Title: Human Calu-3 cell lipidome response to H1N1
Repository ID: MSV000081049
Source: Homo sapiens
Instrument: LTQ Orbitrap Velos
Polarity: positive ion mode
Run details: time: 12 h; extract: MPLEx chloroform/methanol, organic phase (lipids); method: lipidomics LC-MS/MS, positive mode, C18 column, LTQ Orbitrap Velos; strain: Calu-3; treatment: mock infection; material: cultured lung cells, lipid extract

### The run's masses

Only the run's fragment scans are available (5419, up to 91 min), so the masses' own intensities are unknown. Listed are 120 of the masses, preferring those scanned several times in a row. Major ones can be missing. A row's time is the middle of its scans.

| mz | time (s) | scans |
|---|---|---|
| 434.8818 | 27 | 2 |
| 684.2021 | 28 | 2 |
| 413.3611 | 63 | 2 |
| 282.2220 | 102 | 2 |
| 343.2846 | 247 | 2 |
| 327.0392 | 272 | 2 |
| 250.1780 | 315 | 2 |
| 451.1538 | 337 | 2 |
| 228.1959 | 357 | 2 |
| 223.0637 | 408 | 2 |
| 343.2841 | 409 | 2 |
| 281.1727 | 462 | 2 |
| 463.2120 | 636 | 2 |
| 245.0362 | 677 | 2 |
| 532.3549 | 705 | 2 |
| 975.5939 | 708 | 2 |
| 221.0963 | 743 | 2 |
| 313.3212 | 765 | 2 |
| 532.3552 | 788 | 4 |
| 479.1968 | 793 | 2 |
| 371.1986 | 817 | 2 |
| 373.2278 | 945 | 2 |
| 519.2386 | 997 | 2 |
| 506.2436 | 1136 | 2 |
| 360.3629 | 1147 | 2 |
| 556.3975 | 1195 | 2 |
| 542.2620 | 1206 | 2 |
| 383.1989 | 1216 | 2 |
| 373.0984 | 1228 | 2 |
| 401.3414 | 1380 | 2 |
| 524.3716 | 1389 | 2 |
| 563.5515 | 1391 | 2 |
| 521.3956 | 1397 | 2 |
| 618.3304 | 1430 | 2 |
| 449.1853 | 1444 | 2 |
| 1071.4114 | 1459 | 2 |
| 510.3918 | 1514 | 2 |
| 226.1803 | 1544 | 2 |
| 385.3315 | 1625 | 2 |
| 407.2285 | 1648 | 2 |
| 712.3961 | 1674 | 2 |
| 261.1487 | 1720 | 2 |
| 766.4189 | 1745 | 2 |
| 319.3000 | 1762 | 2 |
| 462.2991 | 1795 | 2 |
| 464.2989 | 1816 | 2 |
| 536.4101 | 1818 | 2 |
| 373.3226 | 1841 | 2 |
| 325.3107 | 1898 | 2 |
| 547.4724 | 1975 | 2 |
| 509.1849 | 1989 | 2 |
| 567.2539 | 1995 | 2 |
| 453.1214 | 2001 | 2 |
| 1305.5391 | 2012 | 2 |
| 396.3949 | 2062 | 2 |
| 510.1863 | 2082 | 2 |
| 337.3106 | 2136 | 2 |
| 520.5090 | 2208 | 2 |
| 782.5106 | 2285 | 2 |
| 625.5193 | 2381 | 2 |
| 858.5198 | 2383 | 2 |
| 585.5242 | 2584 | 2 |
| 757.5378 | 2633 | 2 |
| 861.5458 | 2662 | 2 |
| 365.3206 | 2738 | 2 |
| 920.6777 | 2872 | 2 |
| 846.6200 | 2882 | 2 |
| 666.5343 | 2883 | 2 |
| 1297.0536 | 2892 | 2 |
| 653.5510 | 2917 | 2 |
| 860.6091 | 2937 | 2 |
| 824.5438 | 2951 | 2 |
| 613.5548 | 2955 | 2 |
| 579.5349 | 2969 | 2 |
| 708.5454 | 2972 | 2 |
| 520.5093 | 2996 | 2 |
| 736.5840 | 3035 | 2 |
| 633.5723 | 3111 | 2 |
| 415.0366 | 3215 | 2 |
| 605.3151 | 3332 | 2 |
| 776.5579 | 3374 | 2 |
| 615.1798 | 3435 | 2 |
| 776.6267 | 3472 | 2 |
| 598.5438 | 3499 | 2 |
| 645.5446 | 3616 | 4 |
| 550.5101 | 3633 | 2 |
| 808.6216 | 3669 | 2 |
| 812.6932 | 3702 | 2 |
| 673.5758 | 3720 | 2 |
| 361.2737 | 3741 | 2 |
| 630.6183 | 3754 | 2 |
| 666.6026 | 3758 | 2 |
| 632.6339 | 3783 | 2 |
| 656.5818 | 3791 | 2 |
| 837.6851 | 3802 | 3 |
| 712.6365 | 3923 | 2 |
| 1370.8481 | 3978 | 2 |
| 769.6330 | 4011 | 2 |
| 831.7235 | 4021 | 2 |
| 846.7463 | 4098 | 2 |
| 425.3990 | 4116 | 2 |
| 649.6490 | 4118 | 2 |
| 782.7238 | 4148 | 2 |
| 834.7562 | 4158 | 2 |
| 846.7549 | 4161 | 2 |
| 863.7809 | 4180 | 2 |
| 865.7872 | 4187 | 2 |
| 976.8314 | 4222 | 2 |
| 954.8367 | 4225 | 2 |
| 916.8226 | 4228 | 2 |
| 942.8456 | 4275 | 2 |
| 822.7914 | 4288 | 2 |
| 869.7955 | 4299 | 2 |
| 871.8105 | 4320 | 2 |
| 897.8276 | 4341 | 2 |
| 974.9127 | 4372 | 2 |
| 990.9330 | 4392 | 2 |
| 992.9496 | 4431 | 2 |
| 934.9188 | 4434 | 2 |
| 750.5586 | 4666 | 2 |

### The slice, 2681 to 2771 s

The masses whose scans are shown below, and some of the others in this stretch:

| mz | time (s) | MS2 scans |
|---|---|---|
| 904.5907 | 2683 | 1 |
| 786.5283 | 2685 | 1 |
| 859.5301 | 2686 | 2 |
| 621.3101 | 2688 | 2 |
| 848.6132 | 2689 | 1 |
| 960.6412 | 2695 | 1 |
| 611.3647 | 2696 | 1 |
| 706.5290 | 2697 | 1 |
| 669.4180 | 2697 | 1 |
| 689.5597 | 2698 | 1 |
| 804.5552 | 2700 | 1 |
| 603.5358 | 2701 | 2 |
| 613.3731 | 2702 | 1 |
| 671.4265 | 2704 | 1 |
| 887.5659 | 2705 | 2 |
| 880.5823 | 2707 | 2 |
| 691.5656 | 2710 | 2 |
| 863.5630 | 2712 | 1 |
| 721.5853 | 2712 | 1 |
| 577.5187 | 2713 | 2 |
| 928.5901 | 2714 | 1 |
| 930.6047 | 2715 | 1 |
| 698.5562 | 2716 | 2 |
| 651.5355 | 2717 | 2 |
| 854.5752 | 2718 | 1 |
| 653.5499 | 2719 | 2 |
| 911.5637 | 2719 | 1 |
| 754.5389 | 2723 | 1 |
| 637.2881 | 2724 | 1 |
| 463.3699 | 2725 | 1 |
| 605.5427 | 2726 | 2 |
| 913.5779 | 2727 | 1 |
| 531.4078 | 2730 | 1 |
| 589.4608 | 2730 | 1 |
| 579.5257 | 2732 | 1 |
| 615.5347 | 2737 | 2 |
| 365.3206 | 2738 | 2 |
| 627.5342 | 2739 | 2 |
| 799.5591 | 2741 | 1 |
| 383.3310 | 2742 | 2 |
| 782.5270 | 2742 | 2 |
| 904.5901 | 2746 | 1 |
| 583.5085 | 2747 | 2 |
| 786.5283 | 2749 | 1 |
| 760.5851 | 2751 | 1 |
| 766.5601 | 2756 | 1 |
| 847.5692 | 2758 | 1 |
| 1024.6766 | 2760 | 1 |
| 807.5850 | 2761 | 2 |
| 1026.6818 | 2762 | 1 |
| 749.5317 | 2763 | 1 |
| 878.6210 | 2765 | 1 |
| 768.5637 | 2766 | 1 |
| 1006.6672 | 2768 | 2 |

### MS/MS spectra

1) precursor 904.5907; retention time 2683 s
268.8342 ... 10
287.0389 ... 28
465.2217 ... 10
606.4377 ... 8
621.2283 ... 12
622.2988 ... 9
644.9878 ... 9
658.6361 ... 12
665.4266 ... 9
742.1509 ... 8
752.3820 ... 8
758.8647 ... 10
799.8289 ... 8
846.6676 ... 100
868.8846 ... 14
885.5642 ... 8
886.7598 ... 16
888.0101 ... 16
Best ion formula, uncertain: C47H87NO13P+. Some main peaks are unassigned, so the spectrum may be mixed.

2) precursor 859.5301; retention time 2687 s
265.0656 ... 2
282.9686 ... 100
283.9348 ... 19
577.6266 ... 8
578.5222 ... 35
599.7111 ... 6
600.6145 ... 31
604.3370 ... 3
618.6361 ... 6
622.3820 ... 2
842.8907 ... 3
Likely formula C43H81O13P ([M+Na]+, ion C43H81NaO13P+). A better scan would help confirm this. (p = 0.91)

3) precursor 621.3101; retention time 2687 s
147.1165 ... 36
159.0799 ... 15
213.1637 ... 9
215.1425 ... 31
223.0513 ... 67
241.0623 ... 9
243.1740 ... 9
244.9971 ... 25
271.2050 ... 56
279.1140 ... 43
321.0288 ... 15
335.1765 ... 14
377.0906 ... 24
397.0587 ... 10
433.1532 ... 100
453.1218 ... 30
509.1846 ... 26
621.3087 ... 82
Likely formula C33H50O7P2 ([M+H]+, ion C33H51O7P2+). (p = 0.94). Class: Benzene and substituted derivatives.
Peak assignments:
621.3087 C33H51O7P2+ (precursor)
509.1846 C25H35O7P2+
453.1218 C21H27O7P2+
433.1532 C19H31O7P2+
397.0587 C17H19O7P2+
377.0906 C15H23O7P2+
335.1765 C19H28O3P+
321.0288 C11H15O7P2+
279.1140 C15H20O3P+
271.2050 C19H27O+
244.9971 C5H11O7P2+
243.1740 C17H23O+
241.0623 C11H14O4P+
223.0513 C11H12O3P+
215.1425 C15H19O+
213.1637 C16H21+
159.0799 C11H11O+
147.1165 C11H15+

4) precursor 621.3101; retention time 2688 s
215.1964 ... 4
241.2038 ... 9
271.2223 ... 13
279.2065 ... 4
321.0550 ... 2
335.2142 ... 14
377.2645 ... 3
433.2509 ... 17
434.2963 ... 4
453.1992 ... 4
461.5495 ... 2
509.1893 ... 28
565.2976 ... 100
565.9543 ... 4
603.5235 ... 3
Ion formula C33H51O7P2+; adduct and structure open. A better scan would help confirm this.

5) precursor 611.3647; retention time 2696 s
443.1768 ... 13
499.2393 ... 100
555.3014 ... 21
Best ion formula, uncertain: C40H52O3P+. (p = 0.66). Class: Benzene and substituted derivatives.
Peak assignments:
555.3014 C36H44O3P+ (C4H8 lost)
499.2393 C32H36O3P+
443.1768 C28H28O3P+
Candidates for C40H51O3P [M+H]+, with the chance of each:
CC(C)(C)c1ccc(OP(Oc2ccc(-c3ccccc3)cc2)Oc2ccc(C(C)(C)C)cc2C(C)(C)C)c(C(C)(C)C)c1 (in silico), p=0.10
other, p=0.90

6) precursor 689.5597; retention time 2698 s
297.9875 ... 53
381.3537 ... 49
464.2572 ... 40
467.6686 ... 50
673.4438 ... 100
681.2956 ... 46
Ion formula C38H78N2O6P+; adduct and structure open. A better scan would help confirm this.

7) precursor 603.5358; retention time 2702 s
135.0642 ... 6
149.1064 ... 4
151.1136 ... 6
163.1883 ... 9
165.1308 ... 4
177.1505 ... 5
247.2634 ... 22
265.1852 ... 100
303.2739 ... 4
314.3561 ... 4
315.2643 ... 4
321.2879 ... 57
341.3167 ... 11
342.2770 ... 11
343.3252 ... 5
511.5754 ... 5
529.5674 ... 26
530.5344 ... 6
Ion formula C39H71O4+; adduct and structure open. A better scan would help confirm this.

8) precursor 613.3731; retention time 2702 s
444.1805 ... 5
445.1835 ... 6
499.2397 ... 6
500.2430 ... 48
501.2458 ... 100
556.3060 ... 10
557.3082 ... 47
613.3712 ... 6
Losses from the precursor: C4H8 to 557.3082. Tentative formulas, best first: C36H53O8+ 0.61. Top candidate: [M+H]+ of C36H52O8. If C36H53O8+: assigned ions: 557.3082 C32H45O8+, 501.2458 C28H37O8+, 445.1835 C24H29O8+. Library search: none.

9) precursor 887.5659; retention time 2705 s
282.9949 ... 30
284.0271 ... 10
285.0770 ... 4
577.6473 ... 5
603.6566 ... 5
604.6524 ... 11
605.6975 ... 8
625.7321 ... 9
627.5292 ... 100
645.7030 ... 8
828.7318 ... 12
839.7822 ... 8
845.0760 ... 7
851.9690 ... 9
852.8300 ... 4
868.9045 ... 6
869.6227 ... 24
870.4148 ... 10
Likely the lipid PI 38:4 (C47H83O13P, [M+H]+). (p = 0.74)

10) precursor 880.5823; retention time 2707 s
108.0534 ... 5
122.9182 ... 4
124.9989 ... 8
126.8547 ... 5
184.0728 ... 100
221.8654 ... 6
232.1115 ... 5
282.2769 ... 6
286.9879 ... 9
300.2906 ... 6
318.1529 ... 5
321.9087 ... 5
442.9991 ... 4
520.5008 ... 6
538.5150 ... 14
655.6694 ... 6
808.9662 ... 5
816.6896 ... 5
Fragments are those of a phosphatidylcholine. Mass fits PC 44:11, C52H82NO8P, as [M+H]+.
Peak assignments:
300.2906 C18H38NO2+
232.1115 C17H14N+
184.0728 C5H15NO4P+
124.9989 C2H6O4P+

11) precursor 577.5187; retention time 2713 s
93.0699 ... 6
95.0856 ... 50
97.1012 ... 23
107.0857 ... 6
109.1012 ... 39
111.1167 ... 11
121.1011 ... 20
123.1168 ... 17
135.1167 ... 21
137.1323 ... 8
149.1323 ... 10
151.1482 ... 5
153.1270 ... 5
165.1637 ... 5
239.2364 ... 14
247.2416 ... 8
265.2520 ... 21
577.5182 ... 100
Ion formula C37H69O4+; adduct and structure open. (p = 1.00).
Peak assignments:
577.5182 C37H69O4+ (precursor)
265.2520 C18H33O+
247.2416 C18H31+
239.2364 C16H31O+
165.1637 C12H21+
153.1270 C10H17O+
151.1482 C11H19+
149.1323 C11H17+
137.1323 C10H17+
135.1167 C10H15+
123.1168 C9H15+
121.1011 C9H13+
111.1167 C8H15+
109.1012 C8H13+
107.0857 C8H11+
97.1012 C7H13+
95.0856 C7H11+
93.0699 C7H9+

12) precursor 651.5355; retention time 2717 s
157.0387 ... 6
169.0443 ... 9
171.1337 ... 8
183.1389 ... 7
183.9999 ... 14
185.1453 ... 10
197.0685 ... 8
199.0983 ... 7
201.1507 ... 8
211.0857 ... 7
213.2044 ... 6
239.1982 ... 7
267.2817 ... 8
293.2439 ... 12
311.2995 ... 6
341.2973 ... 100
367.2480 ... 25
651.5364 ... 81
Ion formula C43H71O4+; adduct and structure open. A better scan would help confirm this. Some main peaks are unassigned, so the spectrum may be mixed.

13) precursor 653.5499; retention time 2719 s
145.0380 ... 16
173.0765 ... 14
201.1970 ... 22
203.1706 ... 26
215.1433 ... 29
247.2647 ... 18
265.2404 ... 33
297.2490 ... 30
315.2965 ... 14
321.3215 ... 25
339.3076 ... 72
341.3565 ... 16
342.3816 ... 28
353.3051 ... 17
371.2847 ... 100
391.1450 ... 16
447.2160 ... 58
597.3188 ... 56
Ion formula C43H73O4+; adduct and structure open. A better scan would help confirm this.

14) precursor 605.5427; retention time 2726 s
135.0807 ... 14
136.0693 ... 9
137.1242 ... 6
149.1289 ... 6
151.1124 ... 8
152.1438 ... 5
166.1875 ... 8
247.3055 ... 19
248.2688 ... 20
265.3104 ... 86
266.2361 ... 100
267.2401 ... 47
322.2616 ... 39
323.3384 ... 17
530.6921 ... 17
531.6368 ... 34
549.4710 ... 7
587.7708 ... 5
Low-mass fragments fit 151.1124 C10H15O+, 135.0807 C9H11O+. No formula scored well. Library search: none.

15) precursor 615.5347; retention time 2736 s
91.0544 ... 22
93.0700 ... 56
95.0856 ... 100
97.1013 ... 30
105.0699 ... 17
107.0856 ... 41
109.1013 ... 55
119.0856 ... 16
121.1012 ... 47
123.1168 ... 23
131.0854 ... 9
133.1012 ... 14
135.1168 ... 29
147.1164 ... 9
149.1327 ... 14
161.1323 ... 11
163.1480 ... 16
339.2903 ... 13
Likely formula C40H72O5 ([M+H-H2O]+, ion C40H71O4+). (p = 0.86).
Peak assignments:
339.2903 C21H39O3+
163.1480 C12H19+
161.1323 C12H17+
149.1327 C11H17+
147.1164 C11H15+
135.1168 C10H15+
133.1012 C10H13+
131.0854 C10H11+
123.1168 C9H15+
121.1012 C9H13+
119.0856 C9H11+
109.1013 C8H13+
107.0856 C8H11+
105.0699 C8H9+
97.1013 C7H13+
95.0856 C7H11+
93.0700 C7H9+
91.0544 C7H7+

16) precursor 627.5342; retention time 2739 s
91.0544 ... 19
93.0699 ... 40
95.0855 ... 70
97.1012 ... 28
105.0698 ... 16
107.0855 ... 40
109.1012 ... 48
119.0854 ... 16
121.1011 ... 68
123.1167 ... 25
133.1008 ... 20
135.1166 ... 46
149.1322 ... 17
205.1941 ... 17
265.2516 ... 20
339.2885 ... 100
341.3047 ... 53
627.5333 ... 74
Likely formula C41H72O5 ([M+H-H2O]+, ion C41H71O4+). (p = 0.89). Class: Glycerolipids. A better scan would help confirm this.
Peak assignments:
627.5333 C41H71O4+ (precursor)
341.3047 C21H41O3+
339.2885 C21H39O3+
265.2516 C18H33O+
205.1941 C15H25+
149.1322 C11H17+
135.1166 C10H15+
133.1008 C10H13+
123.1167 C9H15+
121.1011 C9H13+
119.0854 C9H11+
109.1012 C8H13+
107.0855 C8H11+
105.0698 C8H9+
97.1012 C7H13+
95.0855 C7H11+
93.0699 C7H9+
91.0544 C7H7+

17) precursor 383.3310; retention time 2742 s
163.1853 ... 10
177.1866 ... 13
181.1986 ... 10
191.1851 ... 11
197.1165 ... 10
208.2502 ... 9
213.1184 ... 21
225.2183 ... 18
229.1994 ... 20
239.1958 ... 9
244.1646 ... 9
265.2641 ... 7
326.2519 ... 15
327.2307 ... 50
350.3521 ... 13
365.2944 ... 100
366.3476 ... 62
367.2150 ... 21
Ion formula C27H43O+; adduct and structure open. A better scan would help confirm this. Some main peaks are unassigned, so the spectrum may be mixed.

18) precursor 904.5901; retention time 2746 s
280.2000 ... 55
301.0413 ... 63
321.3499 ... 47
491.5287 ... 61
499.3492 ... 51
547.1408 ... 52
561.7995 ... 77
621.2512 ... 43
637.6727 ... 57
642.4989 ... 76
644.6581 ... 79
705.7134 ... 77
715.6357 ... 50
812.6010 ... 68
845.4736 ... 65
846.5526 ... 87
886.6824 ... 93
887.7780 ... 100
Best ion formula, uncertain: C47H87NO13P+.

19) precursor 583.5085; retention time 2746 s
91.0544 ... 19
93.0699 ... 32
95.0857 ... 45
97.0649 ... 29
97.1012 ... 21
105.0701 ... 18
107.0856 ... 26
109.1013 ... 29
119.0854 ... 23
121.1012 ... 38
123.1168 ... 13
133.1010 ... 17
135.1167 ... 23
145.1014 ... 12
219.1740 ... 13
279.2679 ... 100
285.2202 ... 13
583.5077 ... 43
Best ion formula, uncertain: C39H67O3+. (p = 0.51).
Peak assignments:
583.5077 C39H67O3+ (precursor)
285.2202 C20H29O+
279.2679 C19H35O+
219.1740 C15H23O+
145.1014 C11H13+
135.1167 C10H15+
133.1010 C10H13+
123.1168 C9H15+
121.1012 C9H13+
119.0854 C9H11+
109.1013 C8H13+
107.0856 C8H11+
105.0701 C8H9+
97.1012 C7H13+
97.0649 C6H9O+
95.0857 C7H11+
93.0699 C7H9+
91.0544 C7H7+

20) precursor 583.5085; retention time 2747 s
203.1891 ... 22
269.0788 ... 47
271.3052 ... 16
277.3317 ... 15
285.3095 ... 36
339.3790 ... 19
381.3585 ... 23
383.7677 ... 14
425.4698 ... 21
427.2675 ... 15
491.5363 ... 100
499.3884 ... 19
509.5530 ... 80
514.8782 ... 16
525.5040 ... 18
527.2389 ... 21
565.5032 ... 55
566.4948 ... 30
Best ion formula, uncertain: C39H67O3+. This ion alone may not settle the call. Some main peaks are unassigned, so the spectrum may be mixed.

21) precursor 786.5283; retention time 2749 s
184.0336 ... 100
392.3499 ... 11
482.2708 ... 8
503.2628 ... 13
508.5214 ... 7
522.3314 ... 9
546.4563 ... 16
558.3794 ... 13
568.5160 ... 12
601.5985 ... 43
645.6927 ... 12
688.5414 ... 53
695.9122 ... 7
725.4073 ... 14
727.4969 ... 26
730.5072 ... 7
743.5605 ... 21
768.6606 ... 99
Best ion formula, uncertain: C42H77NO10P+. A better scan would help confirm this.

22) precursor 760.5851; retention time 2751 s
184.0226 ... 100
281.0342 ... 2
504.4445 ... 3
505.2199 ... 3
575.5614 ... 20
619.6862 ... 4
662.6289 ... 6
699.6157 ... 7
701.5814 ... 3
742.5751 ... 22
Ion formula C42H83NO8P+; adduct and structure open. A better scan would help confirm this.

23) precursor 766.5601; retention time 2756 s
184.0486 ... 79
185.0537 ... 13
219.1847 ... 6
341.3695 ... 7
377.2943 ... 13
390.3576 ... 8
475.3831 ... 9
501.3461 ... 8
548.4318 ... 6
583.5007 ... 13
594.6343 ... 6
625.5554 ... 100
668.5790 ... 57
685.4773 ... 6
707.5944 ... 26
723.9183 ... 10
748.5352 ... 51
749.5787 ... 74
Best ion formula, uncertain: C40H81NO10P+. (p = 0.58).
Peak assignments:
685.4773 C38H70O8P+
668.5790 C40H78NO6+ (H3PO4 lost)
390.3576 C22H48NO4+
377.2943 C23H39NO3+•

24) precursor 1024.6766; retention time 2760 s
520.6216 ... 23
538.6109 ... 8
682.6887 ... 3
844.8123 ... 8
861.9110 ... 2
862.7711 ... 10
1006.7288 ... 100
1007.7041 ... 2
Best ion formula, uncertain: C52H98NO18+. A better scan would help confirm this. Some main peaks are unassigned, so the spectrum may be mixed.

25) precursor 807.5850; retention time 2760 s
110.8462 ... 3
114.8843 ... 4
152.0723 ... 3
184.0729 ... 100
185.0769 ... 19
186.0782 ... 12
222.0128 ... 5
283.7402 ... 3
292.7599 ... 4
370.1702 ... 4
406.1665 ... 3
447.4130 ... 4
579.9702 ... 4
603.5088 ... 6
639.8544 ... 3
Likely the lipid PC 34:2;O2 (C42H80NO10P, [M+NH4]+). (p = 0.77).
Peak assignments:
603.5088 C35H72O5P+
184.0729 C5H15NO4P+

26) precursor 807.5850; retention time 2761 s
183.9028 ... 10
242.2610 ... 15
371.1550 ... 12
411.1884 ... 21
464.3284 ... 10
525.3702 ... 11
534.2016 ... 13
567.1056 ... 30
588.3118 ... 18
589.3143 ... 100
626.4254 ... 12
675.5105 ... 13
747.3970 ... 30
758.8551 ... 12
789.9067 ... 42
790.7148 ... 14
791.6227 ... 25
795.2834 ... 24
Best ion formula, uncertain: C42H84N2O10P+. A better scan would help confirm this.

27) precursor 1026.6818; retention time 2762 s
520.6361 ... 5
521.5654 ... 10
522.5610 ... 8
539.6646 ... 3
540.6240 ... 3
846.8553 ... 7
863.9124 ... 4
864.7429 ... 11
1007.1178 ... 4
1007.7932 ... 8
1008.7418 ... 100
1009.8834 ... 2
Best ion formula, uncertain: C52H98NO18+. What was isolated is the M+2 isotope of that ion.

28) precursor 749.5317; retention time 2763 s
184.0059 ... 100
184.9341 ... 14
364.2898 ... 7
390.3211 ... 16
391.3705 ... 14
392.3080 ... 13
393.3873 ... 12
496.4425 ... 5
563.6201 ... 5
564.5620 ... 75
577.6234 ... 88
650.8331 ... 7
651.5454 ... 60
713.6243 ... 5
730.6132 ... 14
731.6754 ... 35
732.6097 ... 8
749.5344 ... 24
Best ion formula, uncertain: C40H78O10P+. This ion alone may not settle the call.

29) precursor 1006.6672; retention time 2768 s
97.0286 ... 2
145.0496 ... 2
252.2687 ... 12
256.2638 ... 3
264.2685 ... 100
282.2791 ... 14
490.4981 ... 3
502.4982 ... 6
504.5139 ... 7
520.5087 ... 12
Likely formula C52H97NO18 ([M+H-H2O]+, ion C52H96NO17+). (p = 0.98). Class: Sphingolipids.
Peak assignments:
504.5139 C34H66NO+
502.4982 C34H64NO+
282.2791 C18H36NO+
264.2685 C18H34N+
252.2687 C17H34N+
Candidates for C52H97NO18 [M+H-H2O]+, with the chance of each:
CCCCCCCCCCCCCC=CC(O)C(COC1OC(CO)C(OC2OC(CO)C(OC3OC(CO)C(O)C(O)C3O)C(O)C2O)C(O)C1O)NC(=O)CCCCCCCCCCCCCCC, p=0.24
iGb3Cer d18:1/16:0, CCCCCCCCCCCCCC=CC(O)C(COC1OC(CO)C(OC2OC(CO)C(O)C(OC3OC(CO)C(O)C(O)C3O)C2O)C(O)C1O)NC(=O)CCCCCCCCCCCCCCC, p=0.06
CCCCCCCCCCCCCC=CC(O)C(COC1OC(COC2OC(COC3OC(CO)C(O)C(O)C3O)C(O)C(O)C2O)C(O)C(O)C1O)NC(=O)CCCCCCCCCCCCCCC, p=0.04
other, p=0.66

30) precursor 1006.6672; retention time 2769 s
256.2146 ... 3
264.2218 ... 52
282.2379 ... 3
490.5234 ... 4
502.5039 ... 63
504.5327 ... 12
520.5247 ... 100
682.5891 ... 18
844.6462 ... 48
Ion formula C52H96NO17+; adduct and structure open. A better scan would help confirm this. Some main peaks are unassigned, so the spectrum may be mixed.

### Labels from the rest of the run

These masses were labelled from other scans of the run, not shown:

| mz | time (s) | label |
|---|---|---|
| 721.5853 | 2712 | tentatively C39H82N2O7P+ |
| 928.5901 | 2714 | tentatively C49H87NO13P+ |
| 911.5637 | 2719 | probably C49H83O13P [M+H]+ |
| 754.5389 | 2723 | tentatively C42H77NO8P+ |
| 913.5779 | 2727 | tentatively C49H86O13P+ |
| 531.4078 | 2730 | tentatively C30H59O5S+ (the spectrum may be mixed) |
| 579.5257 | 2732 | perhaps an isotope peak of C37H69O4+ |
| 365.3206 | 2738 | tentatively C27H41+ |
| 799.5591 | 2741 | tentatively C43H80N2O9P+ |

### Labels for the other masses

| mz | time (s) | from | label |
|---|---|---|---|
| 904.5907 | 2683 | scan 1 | tentatively C47H87NO13P+ (the spectrum may be mixed) |
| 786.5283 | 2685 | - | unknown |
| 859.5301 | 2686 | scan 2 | probably C43H81O13P [M+Na]+ |
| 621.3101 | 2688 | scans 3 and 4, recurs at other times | probably C33H50O7P2 [M+H]+ (perhaps background, or a peak's tail) |
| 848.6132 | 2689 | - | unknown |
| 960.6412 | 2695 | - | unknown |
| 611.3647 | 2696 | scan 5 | tentatively C40H52O3P+ |
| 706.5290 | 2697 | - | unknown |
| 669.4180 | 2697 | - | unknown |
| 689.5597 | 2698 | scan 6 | probably C38H78N2O6P+ |
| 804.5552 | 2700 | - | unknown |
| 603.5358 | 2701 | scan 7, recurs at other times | probably C39H71O4+ (perhaps background, or a peak's tail) |
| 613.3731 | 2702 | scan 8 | unknown |
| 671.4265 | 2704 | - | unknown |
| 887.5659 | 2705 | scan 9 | likely PI 38:4, C47H83O13P [M+H]+ |
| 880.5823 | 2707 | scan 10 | PC 44:11, C52H82NO8P [M+H]+ |
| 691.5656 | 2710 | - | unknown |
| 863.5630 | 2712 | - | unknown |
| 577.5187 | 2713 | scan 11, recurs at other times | C37H69O4+ (perhaps background, or a peak's tail) |
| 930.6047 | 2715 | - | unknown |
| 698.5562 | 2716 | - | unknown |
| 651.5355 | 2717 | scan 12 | probably C43H71O4+ (the spectrum may be mixed) |
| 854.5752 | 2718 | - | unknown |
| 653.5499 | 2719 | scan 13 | probably C43H73O4+ |
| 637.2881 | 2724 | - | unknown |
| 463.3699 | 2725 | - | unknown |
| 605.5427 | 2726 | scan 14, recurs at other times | unknown (perhaps background, or a peak's tail) |
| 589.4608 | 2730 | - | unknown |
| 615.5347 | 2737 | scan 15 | probably C40H72O5 [M+H-H2O]+ |
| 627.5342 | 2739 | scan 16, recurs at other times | probably C41H72O5 [M+H-H2O]+ (perhaps background, or a peak's tail) |
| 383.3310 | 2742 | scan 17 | probably C27H43O+ (the spectrum may be mixed) |
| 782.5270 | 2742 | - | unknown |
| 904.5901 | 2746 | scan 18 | tentatively C47H87NO13P+ |
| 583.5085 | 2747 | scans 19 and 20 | tentatively C39H67O3+ |
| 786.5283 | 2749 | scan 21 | tentatively C42H77NO10P+ |
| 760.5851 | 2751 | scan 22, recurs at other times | probably C42H83NO8P+ (perhaps background, or a peak's tail) |
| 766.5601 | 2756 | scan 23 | tentatively C40H81NO10P+ |
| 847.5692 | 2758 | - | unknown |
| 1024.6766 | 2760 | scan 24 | tentatively C52H98NO18+ (the spectrum may be mixed) |
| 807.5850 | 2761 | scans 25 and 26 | likely PC 34:2;O2, C42H80NO10P [M+NH4]+ |
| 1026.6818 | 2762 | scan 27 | perhaps an isotope peak of C52H98NO18+ |
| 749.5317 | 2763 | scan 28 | tentatively C40H78O10P+ |
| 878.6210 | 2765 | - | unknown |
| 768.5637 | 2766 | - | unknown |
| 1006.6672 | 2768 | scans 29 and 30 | probably C52H97NO18 [M+H-H2O]+ |